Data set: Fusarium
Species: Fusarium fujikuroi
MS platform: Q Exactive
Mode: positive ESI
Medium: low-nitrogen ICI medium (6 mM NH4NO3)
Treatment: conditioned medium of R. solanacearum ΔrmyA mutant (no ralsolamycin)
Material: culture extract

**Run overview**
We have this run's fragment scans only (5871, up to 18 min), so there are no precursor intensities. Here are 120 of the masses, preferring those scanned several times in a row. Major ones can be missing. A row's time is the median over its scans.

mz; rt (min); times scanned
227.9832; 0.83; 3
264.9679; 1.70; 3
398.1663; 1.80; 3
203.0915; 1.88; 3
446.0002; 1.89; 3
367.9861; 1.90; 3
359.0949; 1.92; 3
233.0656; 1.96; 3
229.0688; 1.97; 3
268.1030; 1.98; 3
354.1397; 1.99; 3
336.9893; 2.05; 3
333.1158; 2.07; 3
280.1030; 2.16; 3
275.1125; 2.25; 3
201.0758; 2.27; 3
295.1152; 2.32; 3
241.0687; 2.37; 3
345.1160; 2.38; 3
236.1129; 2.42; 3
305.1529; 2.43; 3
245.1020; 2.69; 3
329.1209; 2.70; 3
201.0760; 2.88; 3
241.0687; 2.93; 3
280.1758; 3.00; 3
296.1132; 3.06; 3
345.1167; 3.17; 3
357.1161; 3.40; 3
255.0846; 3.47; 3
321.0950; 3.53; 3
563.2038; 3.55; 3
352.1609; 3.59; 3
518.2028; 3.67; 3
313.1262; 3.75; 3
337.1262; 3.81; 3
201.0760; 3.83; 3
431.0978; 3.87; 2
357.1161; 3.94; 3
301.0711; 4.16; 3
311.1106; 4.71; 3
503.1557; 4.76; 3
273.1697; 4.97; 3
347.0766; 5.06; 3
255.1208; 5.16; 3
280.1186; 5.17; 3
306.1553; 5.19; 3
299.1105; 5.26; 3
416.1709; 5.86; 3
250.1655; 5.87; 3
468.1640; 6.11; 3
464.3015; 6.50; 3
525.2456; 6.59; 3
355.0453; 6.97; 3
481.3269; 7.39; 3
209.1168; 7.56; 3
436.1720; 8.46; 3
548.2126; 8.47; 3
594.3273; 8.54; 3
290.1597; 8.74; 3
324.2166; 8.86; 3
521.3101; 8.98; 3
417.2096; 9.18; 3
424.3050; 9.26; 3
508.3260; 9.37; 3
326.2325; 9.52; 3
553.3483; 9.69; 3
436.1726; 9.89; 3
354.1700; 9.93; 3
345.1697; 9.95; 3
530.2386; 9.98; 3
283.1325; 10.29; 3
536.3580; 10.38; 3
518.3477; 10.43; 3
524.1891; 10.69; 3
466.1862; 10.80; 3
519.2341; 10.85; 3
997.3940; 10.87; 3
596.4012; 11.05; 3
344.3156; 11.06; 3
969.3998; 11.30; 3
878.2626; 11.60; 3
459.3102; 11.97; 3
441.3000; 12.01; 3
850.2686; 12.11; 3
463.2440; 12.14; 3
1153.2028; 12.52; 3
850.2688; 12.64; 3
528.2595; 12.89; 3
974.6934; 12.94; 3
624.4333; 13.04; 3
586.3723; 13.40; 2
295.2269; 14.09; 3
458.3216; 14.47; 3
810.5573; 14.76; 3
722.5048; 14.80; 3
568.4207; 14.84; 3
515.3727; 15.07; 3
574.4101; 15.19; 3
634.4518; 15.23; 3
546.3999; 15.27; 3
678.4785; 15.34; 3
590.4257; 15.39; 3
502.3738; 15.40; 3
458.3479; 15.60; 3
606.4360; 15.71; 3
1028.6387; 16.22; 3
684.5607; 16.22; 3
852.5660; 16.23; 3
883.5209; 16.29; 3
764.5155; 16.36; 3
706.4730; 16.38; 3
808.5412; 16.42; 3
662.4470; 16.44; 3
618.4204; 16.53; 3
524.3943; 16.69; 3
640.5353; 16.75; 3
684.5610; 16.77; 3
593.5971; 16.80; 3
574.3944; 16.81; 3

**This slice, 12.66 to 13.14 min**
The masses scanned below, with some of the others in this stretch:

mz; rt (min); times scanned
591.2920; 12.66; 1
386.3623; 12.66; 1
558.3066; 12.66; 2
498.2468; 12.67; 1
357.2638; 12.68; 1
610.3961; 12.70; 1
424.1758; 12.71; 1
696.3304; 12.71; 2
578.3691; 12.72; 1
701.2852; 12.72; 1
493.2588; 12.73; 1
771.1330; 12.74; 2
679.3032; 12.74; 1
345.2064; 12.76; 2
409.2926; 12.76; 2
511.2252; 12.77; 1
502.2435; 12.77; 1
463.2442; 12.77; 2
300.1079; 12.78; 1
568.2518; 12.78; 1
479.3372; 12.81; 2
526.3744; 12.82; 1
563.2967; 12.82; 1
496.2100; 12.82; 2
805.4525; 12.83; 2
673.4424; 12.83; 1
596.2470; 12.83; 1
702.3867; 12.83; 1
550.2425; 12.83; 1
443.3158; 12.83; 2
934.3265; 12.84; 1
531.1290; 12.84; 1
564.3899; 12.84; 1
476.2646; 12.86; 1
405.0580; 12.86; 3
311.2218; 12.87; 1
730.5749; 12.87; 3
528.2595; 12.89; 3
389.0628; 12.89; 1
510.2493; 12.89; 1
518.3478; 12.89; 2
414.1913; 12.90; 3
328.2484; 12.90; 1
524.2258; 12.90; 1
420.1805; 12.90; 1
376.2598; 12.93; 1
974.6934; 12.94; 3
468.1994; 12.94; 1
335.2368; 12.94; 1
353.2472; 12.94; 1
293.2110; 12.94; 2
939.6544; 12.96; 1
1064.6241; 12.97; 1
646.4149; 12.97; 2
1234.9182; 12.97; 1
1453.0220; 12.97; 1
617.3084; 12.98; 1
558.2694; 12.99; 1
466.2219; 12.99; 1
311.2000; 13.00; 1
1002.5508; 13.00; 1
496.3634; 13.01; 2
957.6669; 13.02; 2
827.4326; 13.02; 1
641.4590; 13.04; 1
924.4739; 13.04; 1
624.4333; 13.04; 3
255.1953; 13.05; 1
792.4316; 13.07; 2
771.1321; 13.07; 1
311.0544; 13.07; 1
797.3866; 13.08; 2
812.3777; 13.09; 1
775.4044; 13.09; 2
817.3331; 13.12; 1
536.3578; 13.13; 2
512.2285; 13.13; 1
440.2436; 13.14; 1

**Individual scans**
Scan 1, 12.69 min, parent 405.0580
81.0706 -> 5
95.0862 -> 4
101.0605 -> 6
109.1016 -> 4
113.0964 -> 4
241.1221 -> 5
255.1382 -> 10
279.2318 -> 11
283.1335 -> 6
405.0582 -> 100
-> By mass alone: 113.0964 C7H13O+, 109.1016 C8H13+, 101.0605 C5H9O2+, 95.0862 C7H11+, 81.0706 C6H9+.

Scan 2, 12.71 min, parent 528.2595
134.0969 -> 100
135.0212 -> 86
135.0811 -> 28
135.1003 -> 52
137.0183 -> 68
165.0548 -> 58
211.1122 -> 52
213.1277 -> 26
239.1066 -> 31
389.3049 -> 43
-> Ion formula probably C29H38NO8+. Another ion of the same compound would help confirm this.
Peak assignments:
- 134.0969 C9H12N+
- 135.0811 C9H11O+
- 165.0548 C9H9O3+
- 211.1122 C15H15O+
- 213.1277 C15H17O+
- 239.1066 C16H15O2+

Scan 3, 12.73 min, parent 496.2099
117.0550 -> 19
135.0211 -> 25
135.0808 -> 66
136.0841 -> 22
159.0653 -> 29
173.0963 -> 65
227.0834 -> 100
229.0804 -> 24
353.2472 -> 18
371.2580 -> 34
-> Tentatively CC(=O)OCC(COc1ccc(C(C)(C)c2ccc(OCC(O)CCl)cc2)cc1)OC(C)=O or a related isomer (C25H31ClO7, [M+NH4]+). Likely class: Benzene and substituted derivatives.
Peak assignments:
- 117.0550 C5H9O3+
- 135.0211 C5H8ClO2+
- 135.0808 C9H11O+
- 159.0653 C7H11O4+
- 173.0963 C12H13O+
- 227.0834 C12H16ClO2+
- 371.2580 C24H35O3+
Possible structures for C25H31ClO7 [M+NH4]+ (probability):
- CC(=O)OCC(COc1ccc(C(C)(C)c2ccc(OCC(O)CCl)cc2)cc1)OC(C)=O: 39%
- CC(=O)OCC(O)COc1ccc(C(C)(C)c2ccc(OCC(CCl)OC(C)=O)cc2)cc1 (in silico): 3%
- none of these: 58%

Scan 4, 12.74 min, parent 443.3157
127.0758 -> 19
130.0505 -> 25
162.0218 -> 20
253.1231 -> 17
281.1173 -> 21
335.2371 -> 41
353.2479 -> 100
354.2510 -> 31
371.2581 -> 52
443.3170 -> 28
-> Ion formula probably C28H43O4+.
Peak assignments:
- 127.0758 C7H11O2+
- 353.2479 C24H33O2+ (loss of C4H10O2)
- 371.2581 C24H35O3+ (loss of C4H8O)
- 443.3170 C28H43O4+ (precursor)

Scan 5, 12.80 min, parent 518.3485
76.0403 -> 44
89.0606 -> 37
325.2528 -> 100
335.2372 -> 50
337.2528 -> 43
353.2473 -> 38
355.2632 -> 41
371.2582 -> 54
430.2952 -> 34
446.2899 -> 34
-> By mass alone: 89.0606 C4H9O2+, 76.0403 C2H6NO2+. Commonly read as 89.0606 (polyethylene glycol unit), though other structures fit.

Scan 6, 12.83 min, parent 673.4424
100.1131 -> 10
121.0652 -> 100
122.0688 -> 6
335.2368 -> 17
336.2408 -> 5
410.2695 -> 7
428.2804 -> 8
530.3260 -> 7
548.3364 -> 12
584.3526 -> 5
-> Tentative formulas, best first: C38H61N2O8+, score 0.27. By mass alone: 121.0652 C8H9O+, 100.1131 C6H14N+.

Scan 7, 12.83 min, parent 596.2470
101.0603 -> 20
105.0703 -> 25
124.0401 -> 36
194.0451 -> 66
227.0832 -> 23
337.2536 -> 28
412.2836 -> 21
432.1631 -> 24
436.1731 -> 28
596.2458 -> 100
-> Ion C30H39NNaO10+, likely [M+Na]+ of C30H39NO10; structure open. Another ion of the same compound would help confirm this.
Peak assignments:
- 101.0603 C5H9O2+
- 105.0703 C8H9+
- 124.0401 C6H6NO2+
- 194.0451 C9H8NO4+
- 337.2536 C24H33O+
- 432.1631 C20H27NNaO8+
- 436.1731 C23H27NNaO6+
- 596.2458 C30H39NNaO10+ (precursor)

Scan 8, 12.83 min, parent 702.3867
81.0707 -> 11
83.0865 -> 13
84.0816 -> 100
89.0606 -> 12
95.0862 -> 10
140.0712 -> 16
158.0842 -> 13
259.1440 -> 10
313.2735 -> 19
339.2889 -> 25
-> Ion formula probably C39H52N5O7+.
Peak assignments:
- 81.0707 C6H9+
- 83.0865 C6H11+
- 84.0816 C5H10N+
- 95.0862 C7H11+
- 140.0712 C7H10NO2+
- 158.0842 C10H10N2+•

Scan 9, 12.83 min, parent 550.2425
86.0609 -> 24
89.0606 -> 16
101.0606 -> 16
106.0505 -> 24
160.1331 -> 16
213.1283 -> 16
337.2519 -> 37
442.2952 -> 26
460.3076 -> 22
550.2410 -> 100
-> By mass alone: 106.0505 C3H8NO3+, 101.0606 C5H9O2+, 89.0606 C4H9O2+, 86.0609 C4H8NO+. Commonly read as 89.0606 (polyethylene glycol unit), though other structures fit.

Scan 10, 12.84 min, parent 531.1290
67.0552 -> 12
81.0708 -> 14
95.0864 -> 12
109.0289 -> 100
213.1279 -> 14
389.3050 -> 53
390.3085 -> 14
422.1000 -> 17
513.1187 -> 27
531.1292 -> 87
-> By mass alone: 109.0289 C6H5O2+, 95.0864 C7H11+, 81.0708 C6H9+, 67.0552 C5H7+.

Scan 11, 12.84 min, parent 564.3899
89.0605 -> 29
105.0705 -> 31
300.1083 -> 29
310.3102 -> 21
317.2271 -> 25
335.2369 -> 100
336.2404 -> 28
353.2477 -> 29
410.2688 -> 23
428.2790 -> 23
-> By mass alone: 105.0705 C8H9+, 89.0605 C4H9O2+. Commonly read as 89.0605 (polyethylene glycol unit), though other structures fit.

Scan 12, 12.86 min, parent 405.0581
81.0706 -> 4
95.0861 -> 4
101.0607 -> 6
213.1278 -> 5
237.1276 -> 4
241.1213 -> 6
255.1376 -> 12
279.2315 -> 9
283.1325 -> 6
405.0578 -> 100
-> By mass alone: 101.0607 C5H9O2+, 95.0861 C7H11+, 81.0706 C6H9+.

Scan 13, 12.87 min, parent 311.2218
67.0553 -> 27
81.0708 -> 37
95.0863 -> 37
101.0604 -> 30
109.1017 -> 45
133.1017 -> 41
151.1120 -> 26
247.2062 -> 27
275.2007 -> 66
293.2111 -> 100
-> Composition C18H31O4+; not identified further.
Peak assignments:
- 67.0553 C5H7+
- 81.0708 C6H9+
- 95.0863 C7H11+
- 101.0604 C5H9O2+
- 109.1017 C8H13+
- 133.1017 C10H13+
- 151.1120 C10H15O+
- 247.2062 C17H27O+ (loss of CH2O2 + H2O)
- 275.2007 C18H27O2+ (loss of 2 H2O)
- 293.2111 C18H29O3+ (loss of H2O)

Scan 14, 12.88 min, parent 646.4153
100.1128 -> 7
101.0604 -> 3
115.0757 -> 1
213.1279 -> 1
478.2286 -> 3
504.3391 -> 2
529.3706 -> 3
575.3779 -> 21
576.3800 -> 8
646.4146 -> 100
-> Ion formula probably C32H57N5NaO7+. Another ion of the same compound would help confirm this.
Peak assignments:
- 100.1128 C6H14N+
- 101.0604 C5H9O2+
- 115.0757 C6H11O2+
- 213.1279 C15H17O+
- 478.2286 C20H33N5NaO7+
- 575.3779 C29H52N4NaO6+ (loss of C3H5NO)

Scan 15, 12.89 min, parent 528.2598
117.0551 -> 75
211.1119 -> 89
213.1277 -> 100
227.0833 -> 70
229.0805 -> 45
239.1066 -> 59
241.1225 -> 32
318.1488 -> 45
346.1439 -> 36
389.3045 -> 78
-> Ion formula probably C29H38NO8+. Another ion of the same compound would help confirm this.
Peak assignments:
- 117.0551 C5H9O3+
- 211.1119 C15H15O+
- 213.1277 C15H17O+
- 239.1066 C16H15O2+
- 241.1225 C16H17O2+
- 318.1488 C21H20NO2+
- 346.1439 C19H22O6+•

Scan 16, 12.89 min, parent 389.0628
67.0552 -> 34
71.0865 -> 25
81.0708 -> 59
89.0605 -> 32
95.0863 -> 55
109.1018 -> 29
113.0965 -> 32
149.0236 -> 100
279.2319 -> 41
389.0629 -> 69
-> Tentative formulas, best first: C15H18O10P+, score 0.23; C18H17N2O4S2+, score 0.08. By mass alone: 113.0965 C7H13O+, 109.1018 C8H13+, 95.0863 C7H11+, 89.0605 C4H9O2+, 81.0708 C6H9+, 71.0865 C5H11+, 67.0552 C5H7+. Commonly read as 89.0605 (polyethylene glycol unit), though other structures fit.

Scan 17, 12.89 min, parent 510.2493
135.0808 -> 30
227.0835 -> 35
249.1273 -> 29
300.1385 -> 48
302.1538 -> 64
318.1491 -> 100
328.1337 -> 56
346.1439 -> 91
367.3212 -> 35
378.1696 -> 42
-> By mass alone: 135.0808 C9H11O+.

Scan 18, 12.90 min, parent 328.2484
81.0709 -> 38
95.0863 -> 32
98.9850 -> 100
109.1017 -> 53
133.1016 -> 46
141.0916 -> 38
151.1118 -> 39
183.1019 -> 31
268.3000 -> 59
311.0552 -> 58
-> Ion formula probably C18H34NO4+.
Peak assignments:
- 81.0709 C6H9+
- 95.0863 C7H11+
- 109.1017 C8H13+
- 133.1016 C10H13+
- 141.0916 C8H13O2+
- 151.1118 C10H15O+
- 183.1019 C10H15O3+

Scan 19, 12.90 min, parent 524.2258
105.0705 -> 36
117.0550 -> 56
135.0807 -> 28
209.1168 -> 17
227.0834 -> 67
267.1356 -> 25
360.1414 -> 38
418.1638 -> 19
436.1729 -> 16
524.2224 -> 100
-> By mass alone: 117.0550 C5H9O3+, 105.0705 C8H9+.

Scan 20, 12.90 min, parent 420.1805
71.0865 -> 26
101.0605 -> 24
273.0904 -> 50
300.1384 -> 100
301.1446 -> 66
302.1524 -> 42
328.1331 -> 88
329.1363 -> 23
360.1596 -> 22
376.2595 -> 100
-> Ion C25H26NO5+, likely [M+H]+ of C25H25NO5; structure open.
Peak assignments:
- 71.0865 C5H11+
- 101.0605 C5H9O2+
- 300.1384 C21H18NO+
- 301.1446 C18H21O4+
- 302.1524 C18H22O4+•
- 328.1331 C22H18NO2+ (loss of C3H8O3)
- 360.1596 C23H22NO3+ (loss of C2H4O2)

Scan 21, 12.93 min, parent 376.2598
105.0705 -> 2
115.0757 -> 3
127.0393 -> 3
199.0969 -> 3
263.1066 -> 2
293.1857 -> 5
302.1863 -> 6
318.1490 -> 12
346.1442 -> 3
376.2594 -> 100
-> Ion formula probably C21H34N3O3+.

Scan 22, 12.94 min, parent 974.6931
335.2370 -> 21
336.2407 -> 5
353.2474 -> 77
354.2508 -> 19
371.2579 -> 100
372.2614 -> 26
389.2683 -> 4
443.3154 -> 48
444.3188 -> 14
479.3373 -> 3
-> Ion C56H96NO12+, likely [2M+NH4]+ of C28H46O6; structure open. Likely class: Steroids and steroid derivatives. Another ion of the same compound would help confirm this.
Peak assignments:
- 335.2370 C24H31O+
- 353.2474 C24H33O2+
- 371.2579 C24H35O3+
- 443.3154 C28H43O4+

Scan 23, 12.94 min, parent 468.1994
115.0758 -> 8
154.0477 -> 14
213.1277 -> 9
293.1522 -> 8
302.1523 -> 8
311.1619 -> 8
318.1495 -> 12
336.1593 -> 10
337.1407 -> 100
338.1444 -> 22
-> Ion C24H31NNaO7+, likely [M+Na]+ of C24H31NO7; structure open.
Peak assignments:
- 115.0758 C6H11O2+
- 154.0477 C5H9NNaO3+
- 213.1277 C15H17O+
- 293.1522 C18H22NaO2+
- 302.1523 C19H21NNaO+
- 311.1619 C18H24NaO3+
- 318.1495 C21H20NO2+
- 336.1593 C19H23NNaO3+
- 337.1407 C19H22NaO4+

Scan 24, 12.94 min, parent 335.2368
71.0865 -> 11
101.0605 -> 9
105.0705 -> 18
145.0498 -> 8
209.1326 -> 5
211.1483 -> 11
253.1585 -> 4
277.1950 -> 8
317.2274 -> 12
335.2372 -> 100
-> Ion formula probably C24H31O+. May be an in-source fragment.
Peak assignments:
- 71.0865 C5H11+
- 105.0705 C8H9+
- 209.1326 C16H17+
- 211.1483 C16H19+
- 253.1585 C18H21O+ (loss of C6H10)
- 277.1950 C21H25+ (loss of C3H6O)
- 317.2274 C24H29+ (loss of H2O)
- 335.2372 C24H31O+ (precursor)

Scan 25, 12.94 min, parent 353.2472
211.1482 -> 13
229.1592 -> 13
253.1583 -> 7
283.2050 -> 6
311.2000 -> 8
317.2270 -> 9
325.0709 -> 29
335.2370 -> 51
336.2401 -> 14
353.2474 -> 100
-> Composition C24H33O2+; not identified further.
Peak assignments:
- 211.1482 C16H19+
- 229.1592 C16H21O+
- 317.2270 C24H29+ (loss of 2 H2O)
- 335.2370 C24H31O+ (loss of H2O)
- 353.2474 C24H33O2+ (precursor)

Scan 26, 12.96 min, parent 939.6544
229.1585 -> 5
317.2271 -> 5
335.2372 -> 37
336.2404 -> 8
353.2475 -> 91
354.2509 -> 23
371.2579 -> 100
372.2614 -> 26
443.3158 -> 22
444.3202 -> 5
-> Ion formula probably C56H91O11+. Another ion of the same compound would help confirm this.
Peak assignments:
- 229.1585 C16H21O+
- 317.2271 C24H29+
- 335.2372 C24H31O+
- 353.2475 C24H33O2+
- 371.2579 C24H35O3+
- 443.3158 C28H43O4+

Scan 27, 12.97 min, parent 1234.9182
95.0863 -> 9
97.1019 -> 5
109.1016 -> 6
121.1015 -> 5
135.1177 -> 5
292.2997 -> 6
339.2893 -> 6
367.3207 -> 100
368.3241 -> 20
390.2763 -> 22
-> By mass alone: 109.1016 C8H13+, 97.1019 C7H13+, 95.0863 C7H11+.

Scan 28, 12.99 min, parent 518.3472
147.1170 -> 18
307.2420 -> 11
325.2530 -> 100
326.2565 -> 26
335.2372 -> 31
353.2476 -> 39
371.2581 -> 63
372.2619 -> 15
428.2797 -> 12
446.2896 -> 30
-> Ion formula probably C30H48NO6+. Another ion of the same compound would help confirm this.
Peak assignments:
- 147.1170 C11H15+
- 307.2420 C23H31+
- 325.2530 C23H33O+
- 353.2476 C24H33O2+
- 371.2581 C24H35O3+
- 428.2797 C26H38NO4+ (loss of C4H10O2)

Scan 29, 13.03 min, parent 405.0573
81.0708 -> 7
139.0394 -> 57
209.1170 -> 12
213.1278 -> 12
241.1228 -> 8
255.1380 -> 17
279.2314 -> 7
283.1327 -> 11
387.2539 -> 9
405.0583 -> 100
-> By mass alone: 139.0394 C7H7O3+, 81.0708 C6H9+.

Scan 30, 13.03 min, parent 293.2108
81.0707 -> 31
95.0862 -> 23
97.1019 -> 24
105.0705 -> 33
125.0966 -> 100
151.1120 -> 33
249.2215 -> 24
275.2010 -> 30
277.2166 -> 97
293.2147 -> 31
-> Composition C18H29O3+; not identified further. Likely class: Fatty Acyls.
Peak assignments:
- 81.0707 C6H9+
- 95.0862 C7H11+
- 97.1019 C7H13+
- 105.0705 C8H9+
- 125.0966 C8H13O+
- 151.1120 C10H15O+
- 249.2215 C17H29O+ (loss of CO2)
- 275.2010 C18H27O2+ (loss of H2O)
- 293.2147 C18H29O3+ (precursor)

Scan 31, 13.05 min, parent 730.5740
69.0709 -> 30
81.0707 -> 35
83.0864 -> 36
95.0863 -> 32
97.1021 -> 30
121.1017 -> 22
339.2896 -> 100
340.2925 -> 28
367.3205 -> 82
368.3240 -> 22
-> Composition C41H81NO7P+; not identified further. Likely class: Glycerophospholipids.
Peak assignments:
- 69.0709 C5H9+
- 81.0707 C6H9+
- 83.0864 C6H11+
- 95.0863 C7H11+
- 97.1021 C7H13+
- 121.1017 C9H13+
- 339.2896 C21H39O3+
- 367.3205 C23H43O3+

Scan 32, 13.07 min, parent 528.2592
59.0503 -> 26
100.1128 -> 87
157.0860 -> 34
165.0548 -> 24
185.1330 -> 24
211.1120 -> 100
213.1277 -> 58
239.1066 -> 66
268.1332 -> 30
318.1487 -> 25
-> Ion formula probably C29H38NO8+. Another ion of the same compound would help confirm this.
Peak assignments:
- 59.0503 C3H7O+
- 100.1128 C6H14N+
- 157.0860 C8H13O3+
- 165.0548 C9H9O3+
- 185.1330 C14H17+
- 211.1120 C15H15O+
- 213.1277 C15H17O+
- 239.1066 C16H15O2+
- 268.1332 C17H18NO2+
- 318.1487 C21H20NO2+

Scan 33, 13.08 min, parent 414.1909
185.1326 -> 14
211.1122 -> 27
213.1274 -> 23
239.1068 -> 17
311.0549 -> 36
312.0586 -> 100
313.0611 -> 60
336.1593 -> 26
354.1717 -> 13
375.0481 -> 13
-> Ion C23H28NO6+, likely [M+H]+ of C23H27NO6; structure open.

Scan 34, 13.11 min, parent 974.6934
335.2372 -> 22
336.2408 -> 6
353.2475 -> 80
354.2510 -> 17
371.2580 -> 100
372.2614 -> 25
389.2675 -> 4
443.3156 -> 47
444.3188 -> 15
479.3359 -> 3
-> Ion C56H96NO12+, likely [2M+NH4]+ of C28H46O6; structure open. Likely class: Steroids and steroid derivatives. Another ion of the same compound would help confirm this.
Peak assignments:
- 335.2372 C24H31O+
- 353.2475 C24H33O2+
- 371.2580 C24H35O3+
- 443.3156 C28H43O4+

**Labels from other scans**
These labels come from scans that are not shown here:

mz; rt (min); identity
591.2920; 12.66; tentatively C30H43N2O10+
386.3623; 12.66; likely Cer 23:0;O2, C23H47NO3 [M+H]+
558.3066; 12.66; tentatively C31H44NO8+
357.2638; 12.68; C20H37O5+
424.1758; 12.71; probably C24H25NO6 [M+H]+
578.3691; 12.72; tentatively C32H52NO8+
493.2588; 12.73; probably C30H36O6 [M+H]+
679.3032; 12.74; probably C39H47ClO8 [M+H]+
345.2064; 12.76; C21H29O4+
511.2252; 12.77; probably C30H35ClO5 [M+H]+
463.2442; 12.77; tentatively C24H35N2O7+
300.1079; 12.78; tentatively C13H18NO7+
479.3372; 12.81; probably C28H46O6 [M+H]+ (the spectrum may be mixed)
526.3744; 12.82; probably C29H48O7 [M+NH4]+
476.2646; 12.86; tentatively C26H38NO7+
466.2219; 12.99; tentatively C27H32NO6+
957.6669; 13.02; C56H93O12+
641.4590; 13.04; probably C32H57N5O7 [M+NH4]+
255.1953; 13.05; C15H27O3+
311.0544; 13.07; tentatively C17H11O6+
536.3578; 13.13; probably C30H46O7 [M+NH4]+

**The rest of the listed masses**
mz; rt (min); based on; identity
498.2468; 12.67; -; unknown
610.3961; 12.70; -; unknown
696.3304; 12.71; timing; probably [M+NH4]+ of the molecule that gives 679.3032 (C39H47ClO8)
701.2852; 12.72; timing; probably [M+Na]+ of the molecule that gives 679.3032 (C39H47ClO8)
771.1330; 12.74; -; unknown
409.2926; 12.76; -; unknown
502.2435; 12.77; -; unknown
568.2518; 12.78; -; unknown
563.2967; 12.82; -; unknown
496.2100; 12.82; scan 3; tentatively CC(=O)OCC(COc1ccc(C(C)(C)c2ccc(OCC(O)CCl)cc2)cc1)OC(C)=O or an isomer, C25H31ClO7 [M+NH4]+
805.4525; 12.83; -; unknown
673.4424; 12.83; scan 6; unknown
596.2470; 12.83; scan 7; probably C30H39NO10 [M+Na]+
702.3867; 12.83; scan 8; tentatively C39H52N5O7+
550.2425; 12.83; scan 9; unknown
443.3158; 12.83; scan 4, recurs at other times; tentatively C28H43O4+ (perhaps background, or a peak's tail)
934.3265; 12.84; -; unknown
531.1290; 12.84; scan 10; unknown
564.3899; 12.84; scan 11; unknown
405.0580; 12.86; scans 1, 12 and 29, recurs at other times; unknown (perhaps background, or a peak's tail)
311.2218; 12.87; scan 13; C18H31O4+
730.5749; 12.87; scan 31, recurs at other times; C41H81NO7P+ (perhaps background, or a peak's tail)
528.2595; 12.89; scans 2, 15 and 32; tentatively C29H38NO8+
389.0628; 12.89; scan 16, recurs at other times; unknown (perhaps background, or a peak's tail)
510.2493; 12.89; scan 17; unknown
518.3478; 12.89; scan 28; tentatively C30H48NO6+
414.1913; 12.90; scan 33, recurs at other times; probably C23H27NO6 [M+H]+ (perhaps background, or a peak's tail)
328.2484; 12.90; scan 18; tentatively C18H34NO4+
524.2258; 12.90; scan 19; unknown
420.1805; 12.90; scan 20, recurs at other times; probably C25H25NO5 [M+H]+ (perhaps background, or a peak's tail)
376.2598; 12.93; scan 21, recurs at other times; tentatively C21H34N3O3+ (perhaps background, or a peak's tail)
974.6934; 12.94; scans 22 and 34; probably C28H46O6 [2M+NH4]+
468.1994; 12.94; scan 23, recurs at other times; probably C24H31NO7 [M+Na]+ (perhaps background, or a peak's tail)
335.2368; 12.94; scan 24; tentatively C24H31O+
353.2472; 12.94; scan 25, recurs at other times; C24H33O2+ (perhaps background, or a peak's tail)
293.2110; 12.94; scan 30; C18H29O3+
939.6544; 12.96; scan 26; tentatively C56H91O11+
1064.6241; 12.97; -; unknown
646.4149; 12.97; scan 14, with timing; probably [M+Na]+ of the molecule that gives 641.4590 (C32H57N5O7)
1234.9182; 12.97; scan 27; unknown
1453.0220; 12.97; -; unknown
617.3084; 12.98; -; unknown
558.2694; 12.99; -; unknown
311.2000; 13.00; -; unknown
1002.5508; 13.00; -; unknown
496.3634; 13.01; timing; probably [M+NH4]+ of the molecule that gives 974.6934 (C28H46O6)
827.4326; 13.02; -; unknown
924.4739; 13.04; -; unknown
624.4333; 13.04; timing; probably [M+H]+ of the molecule that gives 641.4590 (C32H57N5O7)
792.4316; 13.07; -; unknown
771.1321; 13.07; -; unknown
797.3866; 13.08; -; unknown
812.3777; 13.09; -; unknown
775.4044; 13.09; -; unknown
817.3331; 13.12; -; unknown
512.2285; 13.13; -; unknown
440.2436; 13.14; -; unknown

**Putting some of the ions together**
- At 12.74 min, 3 masses probably come from one molecule, C39H47ClO8: 679.3032 [M+H]+, 701.2852 [M+Na]+ and 696.3304 [M+NH4]+.
- At 12.94 min, 2 masses probably come from one molecule, C28H46O6: 974.6934 [2M+NH4]+ and 496.3634 [M+NH4]+.
- At 13.04 min, 3 masses probably come from one molecule, C32H57N5O7: 641.4590 [M+NH4]+, 624.4333 [M+H]+ and 646.4149 [M+Na]+.